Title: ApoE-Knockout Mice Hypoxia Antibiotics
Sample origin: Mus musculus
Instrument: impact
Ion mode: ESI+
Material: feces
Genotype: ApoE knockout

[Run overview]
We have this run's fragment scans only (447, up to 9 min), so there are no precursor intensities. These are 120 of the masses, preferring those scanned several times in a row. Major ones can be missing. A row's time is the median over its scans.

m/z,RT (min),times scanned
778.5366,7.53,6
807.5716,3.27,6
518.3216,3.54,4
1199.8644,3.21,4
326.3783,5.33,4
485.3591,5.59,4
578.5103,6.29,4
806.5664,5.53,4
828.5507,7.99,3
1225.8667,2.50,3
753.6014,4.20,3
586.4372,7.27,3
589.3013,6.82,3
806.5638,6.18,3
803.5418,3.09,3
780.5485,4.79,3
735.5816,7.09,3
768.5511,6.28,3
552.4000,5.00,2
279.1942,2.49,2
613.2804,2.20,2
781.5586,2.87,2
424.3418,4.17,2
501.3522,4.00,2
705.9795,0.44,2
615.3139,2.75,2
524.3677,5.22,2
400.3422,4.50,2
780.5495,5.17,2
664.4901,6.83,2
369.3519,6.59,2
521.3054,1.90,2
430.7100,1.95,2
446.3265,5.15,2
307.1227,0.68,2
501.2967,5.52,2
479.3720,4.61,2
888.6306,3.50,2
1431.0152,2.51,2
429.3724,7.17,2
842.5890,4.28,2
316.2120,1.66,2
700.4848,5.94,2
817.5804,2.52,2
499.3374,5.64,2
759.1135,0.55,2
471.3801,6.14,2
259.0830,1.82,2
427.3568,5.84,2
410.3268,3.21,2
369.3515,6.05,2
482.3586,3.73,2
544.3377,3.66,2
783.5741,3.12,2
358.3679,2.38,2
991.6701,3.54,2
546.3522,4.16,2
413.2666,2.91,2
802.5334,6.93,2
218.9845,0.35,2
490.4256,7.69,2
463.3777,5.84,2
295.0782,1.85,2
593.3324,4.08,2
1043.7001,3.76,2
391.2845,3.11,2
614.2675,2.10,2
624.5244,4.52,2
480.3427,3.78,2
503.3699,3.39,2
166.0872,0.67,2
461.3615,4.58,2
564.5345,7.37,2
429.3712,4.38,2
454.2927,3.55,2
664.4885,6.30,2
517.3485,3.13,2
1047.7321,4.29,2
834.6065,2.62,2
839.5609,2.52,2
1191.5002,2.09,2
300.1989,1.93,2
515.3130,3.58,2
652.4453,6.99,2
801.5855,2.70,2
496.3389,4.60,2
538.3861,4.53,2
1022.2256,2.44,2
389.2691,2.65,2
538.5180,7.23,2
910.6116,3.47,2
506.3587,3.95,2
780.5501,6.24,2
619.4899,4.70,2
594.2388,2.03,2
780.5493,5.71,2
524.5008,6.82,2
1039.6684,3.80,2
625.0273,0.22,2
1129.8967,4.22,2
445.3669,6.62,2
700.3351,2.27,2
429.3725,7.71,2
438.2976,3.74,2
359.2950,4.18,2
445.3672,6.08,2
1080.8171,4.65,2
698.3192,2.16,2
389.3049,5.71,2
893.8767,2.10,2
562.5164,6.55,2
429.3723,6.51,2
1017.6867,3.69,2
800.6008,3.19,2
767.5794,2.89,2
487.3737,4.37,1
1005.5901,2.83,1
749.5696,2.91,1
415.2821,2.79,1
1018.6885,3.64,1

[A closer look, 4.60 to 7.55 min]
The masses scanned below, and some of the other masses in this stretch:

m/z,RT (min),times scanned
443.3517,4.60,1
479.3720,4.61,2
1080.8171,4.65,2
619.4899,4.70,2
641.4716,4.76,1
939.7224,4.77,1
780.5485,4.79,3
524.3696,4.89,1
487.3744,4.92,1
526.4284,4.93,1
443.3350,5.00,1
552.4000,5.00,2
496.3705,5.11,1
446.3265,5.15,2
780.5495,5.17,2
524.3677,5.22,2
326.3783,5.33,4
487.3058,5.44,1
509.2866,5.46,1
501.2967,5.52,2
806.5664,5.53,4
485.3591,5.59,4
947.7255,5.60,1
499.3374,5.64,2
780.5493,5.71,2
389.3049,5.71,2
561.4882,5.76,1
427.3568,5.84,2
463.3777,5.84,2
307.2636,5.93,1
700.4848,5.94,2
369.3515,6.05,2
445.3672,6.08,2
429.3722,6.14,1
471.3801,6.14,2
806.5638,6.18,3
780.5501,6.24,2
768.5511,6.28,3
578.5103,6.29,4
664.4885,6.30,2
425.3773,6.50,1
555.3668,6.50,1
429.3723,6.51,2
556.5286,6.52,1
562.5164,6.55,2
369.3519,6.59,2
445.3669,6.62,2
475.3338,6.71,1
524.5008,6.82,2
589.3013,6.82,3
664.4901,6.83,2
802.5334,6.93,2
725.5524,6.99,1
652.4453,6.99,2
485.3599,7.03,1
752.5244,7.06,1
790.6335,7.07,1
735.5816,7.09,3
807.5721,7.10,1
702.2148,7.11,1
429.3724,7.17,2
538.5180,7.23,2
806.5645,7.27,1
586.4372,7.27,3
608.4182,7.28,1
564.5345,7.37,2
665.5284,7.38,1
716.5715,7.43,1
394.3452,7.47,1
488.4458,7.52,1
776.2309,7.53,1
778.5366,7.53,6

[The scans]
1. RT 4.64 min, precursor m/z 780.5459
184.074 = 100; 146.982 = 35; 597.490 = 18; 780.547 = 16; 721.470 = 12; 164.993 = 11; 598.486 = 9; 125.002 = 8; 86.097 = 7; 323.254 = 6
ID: Best ion formula, uncertain: C44H79NO8P+.
Assigned peaks: 86.097 = C5H12N+; 184.074 = C5H15NO4P+; 780.547 = precursor

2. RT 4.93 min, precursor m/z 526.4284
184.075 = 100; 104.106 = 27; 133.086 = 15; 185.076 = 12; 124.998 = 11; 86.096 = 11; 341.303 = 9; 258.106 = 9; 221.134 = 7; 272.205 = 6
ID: Fragments with one fitting formula: 104.106 C5H14NO+, 86.096 C5H12N+.

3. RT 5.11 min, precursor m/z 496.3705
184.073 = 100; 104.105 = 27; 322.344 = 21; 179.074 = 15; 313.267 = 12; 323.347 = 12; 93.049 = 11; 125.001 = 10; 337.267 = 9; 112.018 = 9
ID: A weak lead: LPC O-17:0, C25H54NO6P, [M+H]+. A better scan would help confirm this.
Assigned peaks: 125.001 = C2H6O4P+; 184.073 = C5H15NO4P+

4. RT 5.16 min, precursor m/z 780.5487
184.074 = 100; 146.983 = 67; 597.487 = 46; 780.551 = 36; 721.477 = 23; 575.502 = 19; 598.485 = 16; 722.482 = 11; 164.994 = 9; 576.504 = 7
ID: Best ion formula, uncertain: C42H80NNaO8P+. Class: Glycerophospholipids.
Assigned peaks: 146.983 = C2H5NaO4P+; 721.477 = C39H71NaO8P+; 780.551 = precursor

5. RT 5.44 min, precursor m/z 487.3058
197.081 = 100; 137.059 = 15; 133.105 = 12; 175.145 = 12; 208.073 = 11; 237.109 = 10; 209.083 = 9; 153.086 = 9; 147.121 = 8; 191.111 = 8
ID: Ion formula C29H43O6+; adduct and structure open. A better scan would help confirm this.
Assigned peaks: 137.059 = C8H9O2+; 197.081 = C10H13O4+; 209.083 = C11H13O4+

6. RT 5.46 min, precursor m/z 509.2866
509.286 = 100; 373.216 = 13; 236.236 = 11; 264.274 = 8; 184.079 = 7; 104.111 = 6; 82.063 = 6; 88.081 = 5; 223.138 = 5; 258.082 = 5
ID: Best ion formula, uncertain: C29H42NaO6+. A better scan would help confirm this.

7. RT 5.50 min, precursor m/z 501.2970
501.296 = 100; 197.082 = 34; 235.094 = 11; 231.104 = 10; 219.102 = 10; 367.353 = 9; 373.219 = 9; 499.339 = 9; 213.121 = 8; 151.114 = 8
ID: Best ion formula, uncertain: C31H42NaO4+. Another ion of the same compound would help confirm this.
Assigned peaks: 197.082 = C10H13O4+; 231.104 = C14H15O3+; 235.094 = C11H16NaO4+; 373.219 = C26H29O2+; 501.296 = precursor

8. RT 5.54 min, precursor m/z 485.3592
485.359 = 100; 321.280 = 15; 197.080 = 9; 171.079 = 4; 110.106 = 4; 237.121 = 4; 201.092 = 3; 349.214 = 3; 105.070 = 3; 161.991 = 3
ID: Best ion formula, uncertain: C29H50NaO4+. Another ion of the same compound would help confirm this.

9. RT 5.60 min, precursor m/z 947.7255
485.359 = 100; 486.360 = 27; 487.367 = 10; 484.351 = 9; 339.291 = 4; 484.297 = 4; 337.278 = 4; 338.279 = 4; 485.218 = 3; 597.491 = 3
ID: Best ion formula, uncertain: C58H100NaO8+. Another ion of the same compound would help confirm this.
Assigned peaks: 339.291 = C21H39O3+; 487.367 = C27H51O7+

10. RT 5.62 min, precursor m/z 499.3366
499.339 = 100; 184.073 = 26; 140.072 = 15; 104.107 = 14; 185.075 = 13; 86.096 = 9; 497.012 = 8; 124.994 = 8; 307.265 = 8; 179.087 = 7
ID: Fragments with one fitting formula: 104.107 C5H14NO+, 86.096 C5H12N+.

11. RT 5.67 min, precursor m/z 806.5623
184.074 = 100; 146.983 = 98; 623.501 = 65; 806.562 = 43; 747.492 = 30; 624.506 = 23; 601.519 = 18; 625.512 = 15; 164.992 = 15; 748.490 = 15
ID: Best ion formula, uncertain: C44H82NNaO8P+. Class: Glycerophospholipids.
Assigned peaks: 146.983 = C2H5NaO4P+; 164.992 = C2H7NaO5P+; 747.492 = C41H73NaO8P+; 748.490 = C40H72NNaO8P+; 806.562 = precursor

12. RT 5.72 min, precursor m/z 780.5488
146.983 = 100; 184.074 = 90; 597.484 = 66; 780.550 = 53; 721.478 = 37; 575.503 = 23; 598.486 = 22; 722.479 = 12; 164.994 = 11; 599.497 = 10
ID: A weak lead: PC 34:2, C42H80NO8P, [M+Na]+.
Assigned peaks: 146.983 = C2H5NaO4P+; 721.478 = C39H71NaO8P+; 780.550 = precursor

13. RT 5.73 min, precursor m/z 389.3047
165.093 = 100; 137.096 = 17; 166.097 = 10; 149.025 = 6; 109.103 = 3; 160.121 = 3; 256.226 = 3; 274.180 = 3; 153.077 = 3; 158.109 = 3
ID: Best ion formula, uncertain: C25H41O3+.
Assigned peaks: 137.096 = C9H13O+; 149.025 = C8H5O3+; 165.093 = C10H13O2+
Chance of each structure for C25H40O3 [M+H]+: CC(=O)C(C)CCCC(C)CCCC1(C)CCc2c(C)c(O)c(C)c(C)c2O1, p=0.21; CCCCCCCCCCC1(C)CCc2c(C)c(OC(C)=O)c(C)c(C)c2O1, p=0.08; CCC(C)(CCC1(C)CCc2c(C)c(OC(C)=O)c(C)c(C)c2O1)CC(C)C, p=0.05; not listed, p=0.66

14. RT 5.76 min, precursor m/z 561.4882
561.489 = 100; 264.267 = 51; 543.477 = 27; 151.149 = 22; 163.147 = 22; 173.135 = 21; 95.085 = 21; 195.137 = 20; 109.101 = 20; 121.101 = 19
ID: Best ion formula, uncertain: C36H65O4+. A better scan would help confirm this.
Assigned peaks: 95.085 = C7H11+; 109.101 = C8H13+; 121.101 = C9H13+; 151.149 = C11H19+; 163.147 = C12H19+; 195.137 = C12H19O2+; 543.477 = C36H63O3+; 561.489 = precursor

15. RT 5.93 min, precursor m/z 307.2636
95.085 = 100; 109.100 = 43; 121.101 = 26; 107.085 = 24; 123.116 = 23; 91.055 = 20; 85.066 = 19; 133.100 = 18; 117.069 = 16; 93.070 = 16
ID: Ion formula C20H35O2+; adduct and structure open.
Assigned peaks: 85.066 = C5H9O+; 91.055 = C7H7+; 93.070 = C7H9+; 95.085 = C7H11+; 107.085 = C8H11+; 109.100 = C8H13+; 117.069 = C9H9+; 121.101 = C9H13+; 123.116 = C9H15+

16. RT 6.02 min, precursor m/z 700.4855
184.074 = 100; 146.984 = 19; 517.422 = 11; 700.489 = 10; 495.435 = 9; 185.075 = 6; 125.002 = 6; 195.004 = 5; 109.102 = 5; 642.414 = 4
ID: Ion formula C36H72NNaO8P+; adduct and structure open. Class: Glycerophospholipids. A better scan would help confirm this.
Assigned peaks: 109.102 = C8H13+; 146.984 = C4H4O4P+; 642.414 = C32H62NNaO8P+; 700.489 = precursor

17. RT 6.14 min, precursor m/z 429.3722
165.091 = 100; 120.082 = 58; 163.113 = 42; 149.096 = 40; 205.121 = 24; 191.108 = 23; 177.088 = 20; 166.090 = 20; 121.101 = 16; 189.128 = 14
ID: Fragments with one fitting formula: 163.113 C11H15O+, 121.101 C9H13+, 120.082 C8H10N+. Formula candidates: C24H49N2O4+ 0.13.

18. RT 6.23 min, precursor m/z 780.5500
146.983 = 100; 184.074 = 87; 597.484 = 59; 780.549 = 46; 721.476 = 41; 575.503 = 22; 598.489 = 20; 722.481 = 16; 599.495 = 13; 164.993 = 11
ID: A weak lead: PC 34:2, C42H80NO8P, [M+Na]+.
Assigned peaks: 146.983 = C2H5NaO4P+; 164.993 = C2H7NaO5P+; 721.476 = C39H71NaO8P+; 780.549 = precursor

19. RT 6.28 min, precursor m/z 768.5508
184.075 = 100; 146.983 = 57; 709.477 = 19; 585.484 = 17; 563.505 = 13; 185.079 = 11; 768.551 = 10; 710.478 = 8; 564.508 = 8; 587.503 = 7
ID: Best ion formula, uncertain: C43H79NO8P+. Class: Glycerophospholipids.
Assigned peaks: 563.505 = C36H67O4+; 564.508 = C32H71NO4P+; 587.503 = C38H67O4+; 709.477 = C40H70O8P+; 768.551 = precursor

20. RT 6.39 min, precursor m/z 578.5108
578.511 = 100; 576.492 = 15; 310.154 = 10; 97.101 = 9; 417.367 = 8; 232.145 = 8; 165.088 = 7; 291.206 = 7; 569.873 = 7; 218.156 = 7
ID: Ion formula C34H69NNaO4+; adduct and structure open. Another ion of the same compound would help confirm this.

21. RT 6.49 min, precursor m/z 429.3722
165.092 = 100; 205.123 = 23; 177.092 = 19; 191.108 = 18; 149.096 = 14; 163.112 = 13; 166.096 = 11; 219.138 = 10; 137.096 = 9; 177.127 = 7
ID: C29H49O2+; most likely C29H48O2 as [M+H]+. No structure assigned. Class: Prenol lipids.
Assigned peaks: 137.096 = C9H13O+; 149.096 = C10H13O+; 163.112 = C11H15O+; 165.092 = C10H13O2+; 177.092 = C11H13O2+; 177.127 = C12H17O+; 191.108 = C12H15O2+; 205.123 = C13H17O2+; 219.138 = C14H19O2+

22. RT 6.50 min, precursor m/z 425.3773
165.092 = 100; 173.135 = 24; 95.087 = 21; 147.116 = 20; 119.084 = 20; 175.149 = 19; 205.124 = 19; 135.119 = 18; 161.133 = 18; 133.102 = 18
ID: Best ion formula, uncertain: C30H49O+. A better scan would help confirm this. Much of the strong signal is not assigned to this ion.

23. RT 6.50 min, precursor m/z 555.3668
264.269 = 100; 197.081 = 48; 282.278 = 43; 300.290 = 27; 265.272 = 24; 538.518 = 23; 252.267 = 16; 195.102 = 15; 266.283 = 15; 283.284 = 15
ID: Best ion formula, uncertain: C34H51O6+. Another ion of the same compound would help confirm this. Much of the strong signal is not assigned to this ion.

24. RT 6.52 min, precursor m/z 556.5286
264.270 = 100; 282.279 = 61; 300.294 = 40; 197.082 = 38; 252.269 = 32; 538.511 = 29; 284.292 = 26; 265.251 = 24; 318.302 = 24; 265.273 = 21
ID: Likely the lipid Cer 34:0;O3 (C34H69NO4, [M+H]+).
Assigned peaks: 252.269 = C17H34N+; 264.270 = C18H34N+; 265.251 = C18H33O+; 282.279 = C18H36NO+; 318.302 = C18H40NO3+

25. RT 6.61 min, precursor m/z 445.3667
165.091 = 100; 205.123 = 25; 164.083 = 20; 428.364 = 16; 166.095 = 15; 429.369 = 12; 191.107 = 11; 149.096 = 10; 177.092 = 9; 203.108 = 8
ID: C29H49O3+; most likely C29H48O3 as [M+H]+. No structure assigned. Class: Prenol lipids.
Assigned peaks: 149.096 = C10H13O+; 165.091 = C10H13O2+; 177.092 = C11H13O2+; 191.107 = C12H15O2+; 203.108 = C13H15O2+; 205.123 = C13H17O2+
Chance of each structure for C29H48O3 [M+H]+: Cc1c(C)c2c(c(C)c1O)CC(=O)C(C)(CCCC(C)CCCC(C)CCCC(C)C)O2, p=0.17; Cc1c(C)c2c(c(C)c1O)CCC(C)(CCCC(C)CCCC(C)CCCC1(C)CO1)O2 (in silico), p=0.06; not listed, p=0.77

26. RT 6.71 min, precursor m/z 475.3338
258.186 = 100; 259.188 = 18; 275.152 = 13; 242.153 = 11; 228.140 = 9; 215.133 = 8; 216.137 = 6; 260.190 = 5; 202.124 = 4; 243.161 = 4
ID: Best ion formula, uncertain: C31H43N2O2+. A better scan would help confirm this.
Assigned peaks: 202.124 = C13H16NO+; 216.137 = C14H18NO+; 228.140 = C15H18NO+; 242.153 = C16H20NO+; 258.186 = C17H24NO+

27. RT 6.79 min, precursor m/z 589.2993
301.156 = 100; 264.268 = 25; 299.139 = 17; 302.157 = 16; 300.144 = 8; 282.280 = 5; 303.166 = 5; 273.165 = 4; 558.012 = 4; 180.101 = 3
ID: Best ion formula, uncertain: C33H41N4O6+.
Assigned peaks: 273.165 = C21H21+; 299.139 = C17H19N2O3+; 301.156 = C17H21N2O3+; 303.166 = C12H23N4O5+

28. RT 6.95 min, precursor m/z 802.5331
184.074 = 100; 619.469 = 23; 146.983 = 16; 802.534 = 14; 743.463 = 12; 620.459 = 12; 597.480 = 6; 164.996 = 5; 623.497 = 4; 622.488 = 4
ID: Best ion formula, uncertain: C46H77NO8P+. Class: Glycerophospholipids.
Assigned peaks: 146.983 = C4H4O4P+; 164.996 = C4H6O5P+; 184.074 = C5H15NO4P+; 743.463 = C43H68O8P+; 802.534 = precursor

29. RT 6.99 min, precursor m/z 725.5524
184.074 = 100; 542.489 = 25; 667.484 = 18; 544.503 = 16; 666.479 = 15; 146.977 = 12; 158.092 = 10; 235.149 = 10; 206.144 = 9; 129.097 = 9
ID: C41H78N2O6P+; most likely C41H77N2O6P as [M+H]+. No structure assigned. A better scan would help confirm this.
Assigned peaks: 184.074 = C5H15NO4P+; 235.149 = C18H19+; 667.484 = C37H68N2O6P+

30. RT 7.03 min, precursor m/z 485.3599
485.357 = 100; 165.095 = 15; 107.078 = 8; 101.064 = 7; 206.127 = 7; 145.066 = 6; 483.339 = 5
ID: Best ion formula, uncertain: C29H50NaO4+. Another ion of the same compound would help confirm this.

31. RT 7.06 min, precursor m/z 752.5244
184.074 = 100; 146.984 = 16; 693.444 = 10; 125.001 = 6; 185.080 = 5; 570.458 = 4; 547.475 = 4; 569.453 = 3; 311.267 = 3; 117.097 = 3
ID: Likely the lipid PC 34:5 (C42H74NO8P, [M+H]+). A better scan would help confirm this.
Assigned peaks: 125.001 = C2H6O4P+; 146.984 = C4H4O4P+; 184.074 = C5H15NO4P+; 693.444 = C39H66O8P+

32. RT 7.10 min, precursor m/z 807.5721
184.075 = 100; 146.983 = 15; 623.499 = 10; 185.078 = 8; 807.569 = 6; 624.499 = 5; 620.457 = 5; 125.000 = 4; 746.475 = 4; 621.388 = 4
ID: A weak lead: PC 38:6, C46H80NO8P, [M+H]+. The selected precursor is its M+1 isotope peak.

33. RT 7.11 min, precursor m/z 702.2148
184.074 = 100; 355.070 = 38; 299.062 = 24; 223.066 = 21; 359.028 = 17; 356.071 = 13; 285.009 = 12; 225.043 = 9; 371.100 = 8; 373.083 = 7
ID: Reads as siloxane background ion.

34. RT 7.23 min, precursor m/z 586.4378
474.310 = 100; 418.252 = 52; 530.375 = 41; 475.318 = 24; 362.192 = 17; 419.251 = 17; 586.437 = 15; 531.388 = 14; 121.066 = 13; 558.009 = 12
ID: C36H61NO3P+; most likely C36H60NO3P as [M+H]+. No structure assigned. Class: Benzene and substituted derivatives. A better scan would help confirm this.
Assigned peaks: 362.192 = C20H29NO3P+; 418.252 = C24H37NO3P+; 474.310 = C28H45NO3P+; 530.375 = C32H53NO3P+; 586.437 = precursor
Chance of each structure for C36H60NO3P [M+H]+: CCCCN(CCCC)P(=O)(Oc1ccc(C(C)(C)C)cc1C(C)(C)C)Oc1ccc(C(C)(C)C)cc1C(C)(C)C (in silico), p=0.09; CC(C)(C)c1cc(C(C)(C)C)c(OP(N)(=O)Oc2c(C(C)(C)C)cc(C(C)(C)C)cc2C(C)(C)C)c(C(C)(C)C)c1 (in silico), p=0.03; not listed, p=0.88

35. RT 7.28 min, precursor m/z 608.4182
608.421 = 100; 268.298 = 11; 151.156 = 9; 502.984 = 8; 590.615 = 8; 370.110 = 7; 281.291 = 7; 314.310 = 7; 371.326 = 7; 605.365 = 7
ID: Elutes with scan 34, and together they fit one molecule, C36H60NO3P, as [M+H]+ there and [M+Na]+ here. The ion is then C36H60NNaO3P+.

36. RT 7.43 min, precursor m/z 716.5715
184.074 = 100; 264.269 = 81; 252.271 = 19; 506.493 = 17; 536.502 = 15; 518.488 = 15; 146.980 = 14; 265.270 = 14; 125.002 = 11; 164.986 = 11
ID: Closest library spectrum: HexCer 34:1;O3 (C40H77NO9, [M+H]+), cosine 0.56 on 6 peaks; too weak to name it.

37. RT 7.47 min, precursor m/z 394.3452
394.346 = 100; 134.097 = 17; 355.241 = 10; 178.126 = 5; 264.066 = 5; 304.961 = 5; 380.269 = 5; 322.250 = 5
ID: Likely DODPA, CC(C)(C)CC(C)(C)c1ccc(Nc2ccc(C(C)(C)CC(C)(C)C)cc2)cc1 (C28H43N, [M+H]+).

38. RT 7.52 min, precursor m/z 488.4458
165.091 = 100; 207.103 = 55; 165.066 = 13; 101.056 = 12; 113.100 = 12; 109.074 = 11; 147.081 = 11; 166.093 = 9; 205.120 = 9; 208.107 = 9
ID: Best ion formula, uncertain: C32H58NO2+.
Assigned peaks: 147.081 = C10H11O+; 165.091 = C10H13O2+
Chance of each structure: C=CCOc1c(C)c(C)c2c(c1C)CCC(C)(CCCC(C)CCCC(C)CCCC(C)C)O2 as [M+NH4]+, p=0.17; C=C(C)Oc1c(C)c(C)c2c(c1C)CCC(C)(CCCC(C)CCCC(C)CCCC(C)C)O2 as [M+NH4]+, p=0.13; Cc1c(C)c2c(c(C)c1O)CCC(C)(C(CCCN)CCC(C)CCCC(C)CCCC(C)C)O2 as [M+H]+, p=0.08; CC=CCc1c(C)c2c(c(C)c1O)CCC(C)(CCCC(C)CCCC(C)CCCC(C)C)O2 as [M+NH4]+, p=0.03; Cc1c(C)c2c(c(C)c1OCCCN)CCC(C)(CCCC(C)CCCC(C)CCCC(C)C)O2 as [M+H]+, p=0.03; not listed, p=0.56

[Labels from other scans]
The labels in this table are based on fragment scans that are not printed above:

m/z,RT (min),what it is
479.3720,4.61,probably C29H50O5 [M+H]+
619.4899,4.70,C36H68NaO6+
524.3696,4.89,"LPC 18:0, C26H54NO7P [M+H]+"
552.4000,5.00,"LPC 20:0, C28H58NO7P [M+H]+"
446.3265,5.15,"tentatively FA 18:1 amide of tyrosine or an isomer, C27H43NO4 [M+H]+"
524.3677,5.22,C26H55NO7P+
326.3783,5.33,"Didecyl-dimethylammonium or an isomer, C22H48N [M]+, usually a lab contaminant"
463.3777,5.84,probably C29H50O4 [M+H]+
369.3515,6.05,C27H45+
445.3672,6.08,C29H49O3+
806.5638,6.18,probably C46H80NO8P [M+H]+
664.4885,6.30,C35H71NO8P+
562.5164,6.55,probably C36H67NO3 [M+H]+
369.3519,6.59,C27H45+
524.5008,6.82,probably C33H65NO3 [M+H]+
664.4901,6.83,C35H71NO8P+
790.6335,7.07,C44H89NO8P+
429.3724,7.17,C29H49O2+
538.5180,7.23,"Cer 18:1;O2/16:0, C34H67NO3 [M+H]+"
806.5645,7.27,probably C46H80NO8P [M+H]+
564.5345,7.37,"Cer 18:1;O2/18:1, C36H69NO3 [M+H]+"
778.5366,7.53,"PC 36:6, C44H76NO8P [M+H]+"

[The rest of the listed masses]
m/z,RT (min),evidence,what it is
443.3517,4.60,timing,probably [M+H-2H2O]+ of the molecule that gives 479.3720 (C29H50O5)
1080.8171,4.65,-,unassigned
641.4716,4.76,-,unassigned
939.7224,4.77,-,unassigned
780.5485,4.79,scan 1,tentatively C44H79NO8P+
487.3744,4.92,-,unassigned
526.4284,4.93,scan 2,unassigned
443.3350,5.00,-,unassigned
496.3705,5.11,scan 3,"tentatively LPC O-17:0, C25H54NO6P [M+H]+"
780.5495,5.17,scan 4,tentatively C42H80NNaO8P+
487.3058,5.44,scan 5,probably C29H43O6+
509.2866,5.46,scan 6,tentatively C29H42NaO6+
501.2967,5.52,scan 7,tentatively C31H42NaO4+
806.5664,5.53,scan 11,tentatively C44H82NNaO8P+
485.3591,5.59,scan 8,tentatively C29H50NaO4+
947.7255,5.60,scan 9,tentatively C58H100NaO8+
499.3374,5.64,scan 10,unassigned
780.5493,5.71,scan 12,"tentatively PC 34:2, C42H80NO8P [M+Na]+"
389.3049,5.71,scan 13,tentatively C25H41O3+
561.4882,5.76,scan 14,tentatively C36H65O4+
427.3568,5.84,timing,probably [M+H-2H2O]+ of the molecule that gives 463.3777 (C29H50O4)
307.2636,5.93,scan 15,C20H35O2+
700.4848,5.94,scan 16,probably C36H72NNaO8P+
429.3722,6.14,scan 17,unassigned
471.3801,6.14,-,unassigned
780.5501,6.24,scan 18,"tentatively PC 34:2, C42H80NO8P [M+Na]+"
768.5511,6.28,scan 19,tentatively C43H79NO8P+
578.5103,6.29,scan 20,probably C34H69NNaO4+
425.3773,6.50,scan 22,tentatively C30H49O+ (the spectrum may be mixed)
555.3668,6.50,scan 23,tentatively C34H51O6+ (the spectrum may be mixed)
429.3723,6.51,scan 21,probably C29H48O2 [M+H]+
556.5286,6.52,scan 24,"likely Cer 34:0;O3, C34H69NO4 [M+H]+"
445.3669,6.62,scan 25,probably C29H48O3 [M+H]+
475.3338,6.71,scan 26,tentatively C31H43N2O2+
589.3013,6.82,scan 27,tentatively C33H41N4O6+
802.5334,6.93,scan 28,tentatively C46H77NO8P+
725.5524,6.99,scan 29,probably C41H77N2O6P [M+H]+
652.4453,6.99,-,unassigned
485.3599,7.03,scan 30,tentatively C29H50NaO4+
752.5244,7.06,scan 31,"likely PC 34:5, C42H74NO8P [M+H]+"
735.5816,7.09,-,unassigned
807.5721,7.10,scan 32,perhaps an isotope peak of C46H81NO8P+
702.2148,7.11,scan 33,probably a siloxane background ion
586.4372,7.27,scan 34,probably C36H60NO3P [M+H]+
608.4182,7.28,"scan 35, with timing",probably [M+Na]+ of the molecule that gives 586.4372 (C36H60NO3P)
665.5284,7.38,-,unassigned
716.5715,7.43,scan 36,unassigned
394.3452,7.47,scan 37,"likely DODPA, C28H43N [M+H]+, usually a lab contaminant"
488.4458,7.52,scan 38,tentatively C32H58NO2+
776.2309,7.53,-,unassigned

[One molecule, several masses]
- At 4.61 min, 2 masses probably come from one molecule, C29H50O5: 479.3720 [M+H]+ and 443.3517 [M+H-2H2O]+.
- At 5.84 min, 2 masses probably come from one molecule, C29H50O4: 463.3777 [M+H]+ and 427.3568 [M+H-2H2O]+.
- At 7.27 min, 2 masses probably come from one molecule, C36H60NO3P: 586.4372 [M+H]+ and 608.4182 [M+Na]+.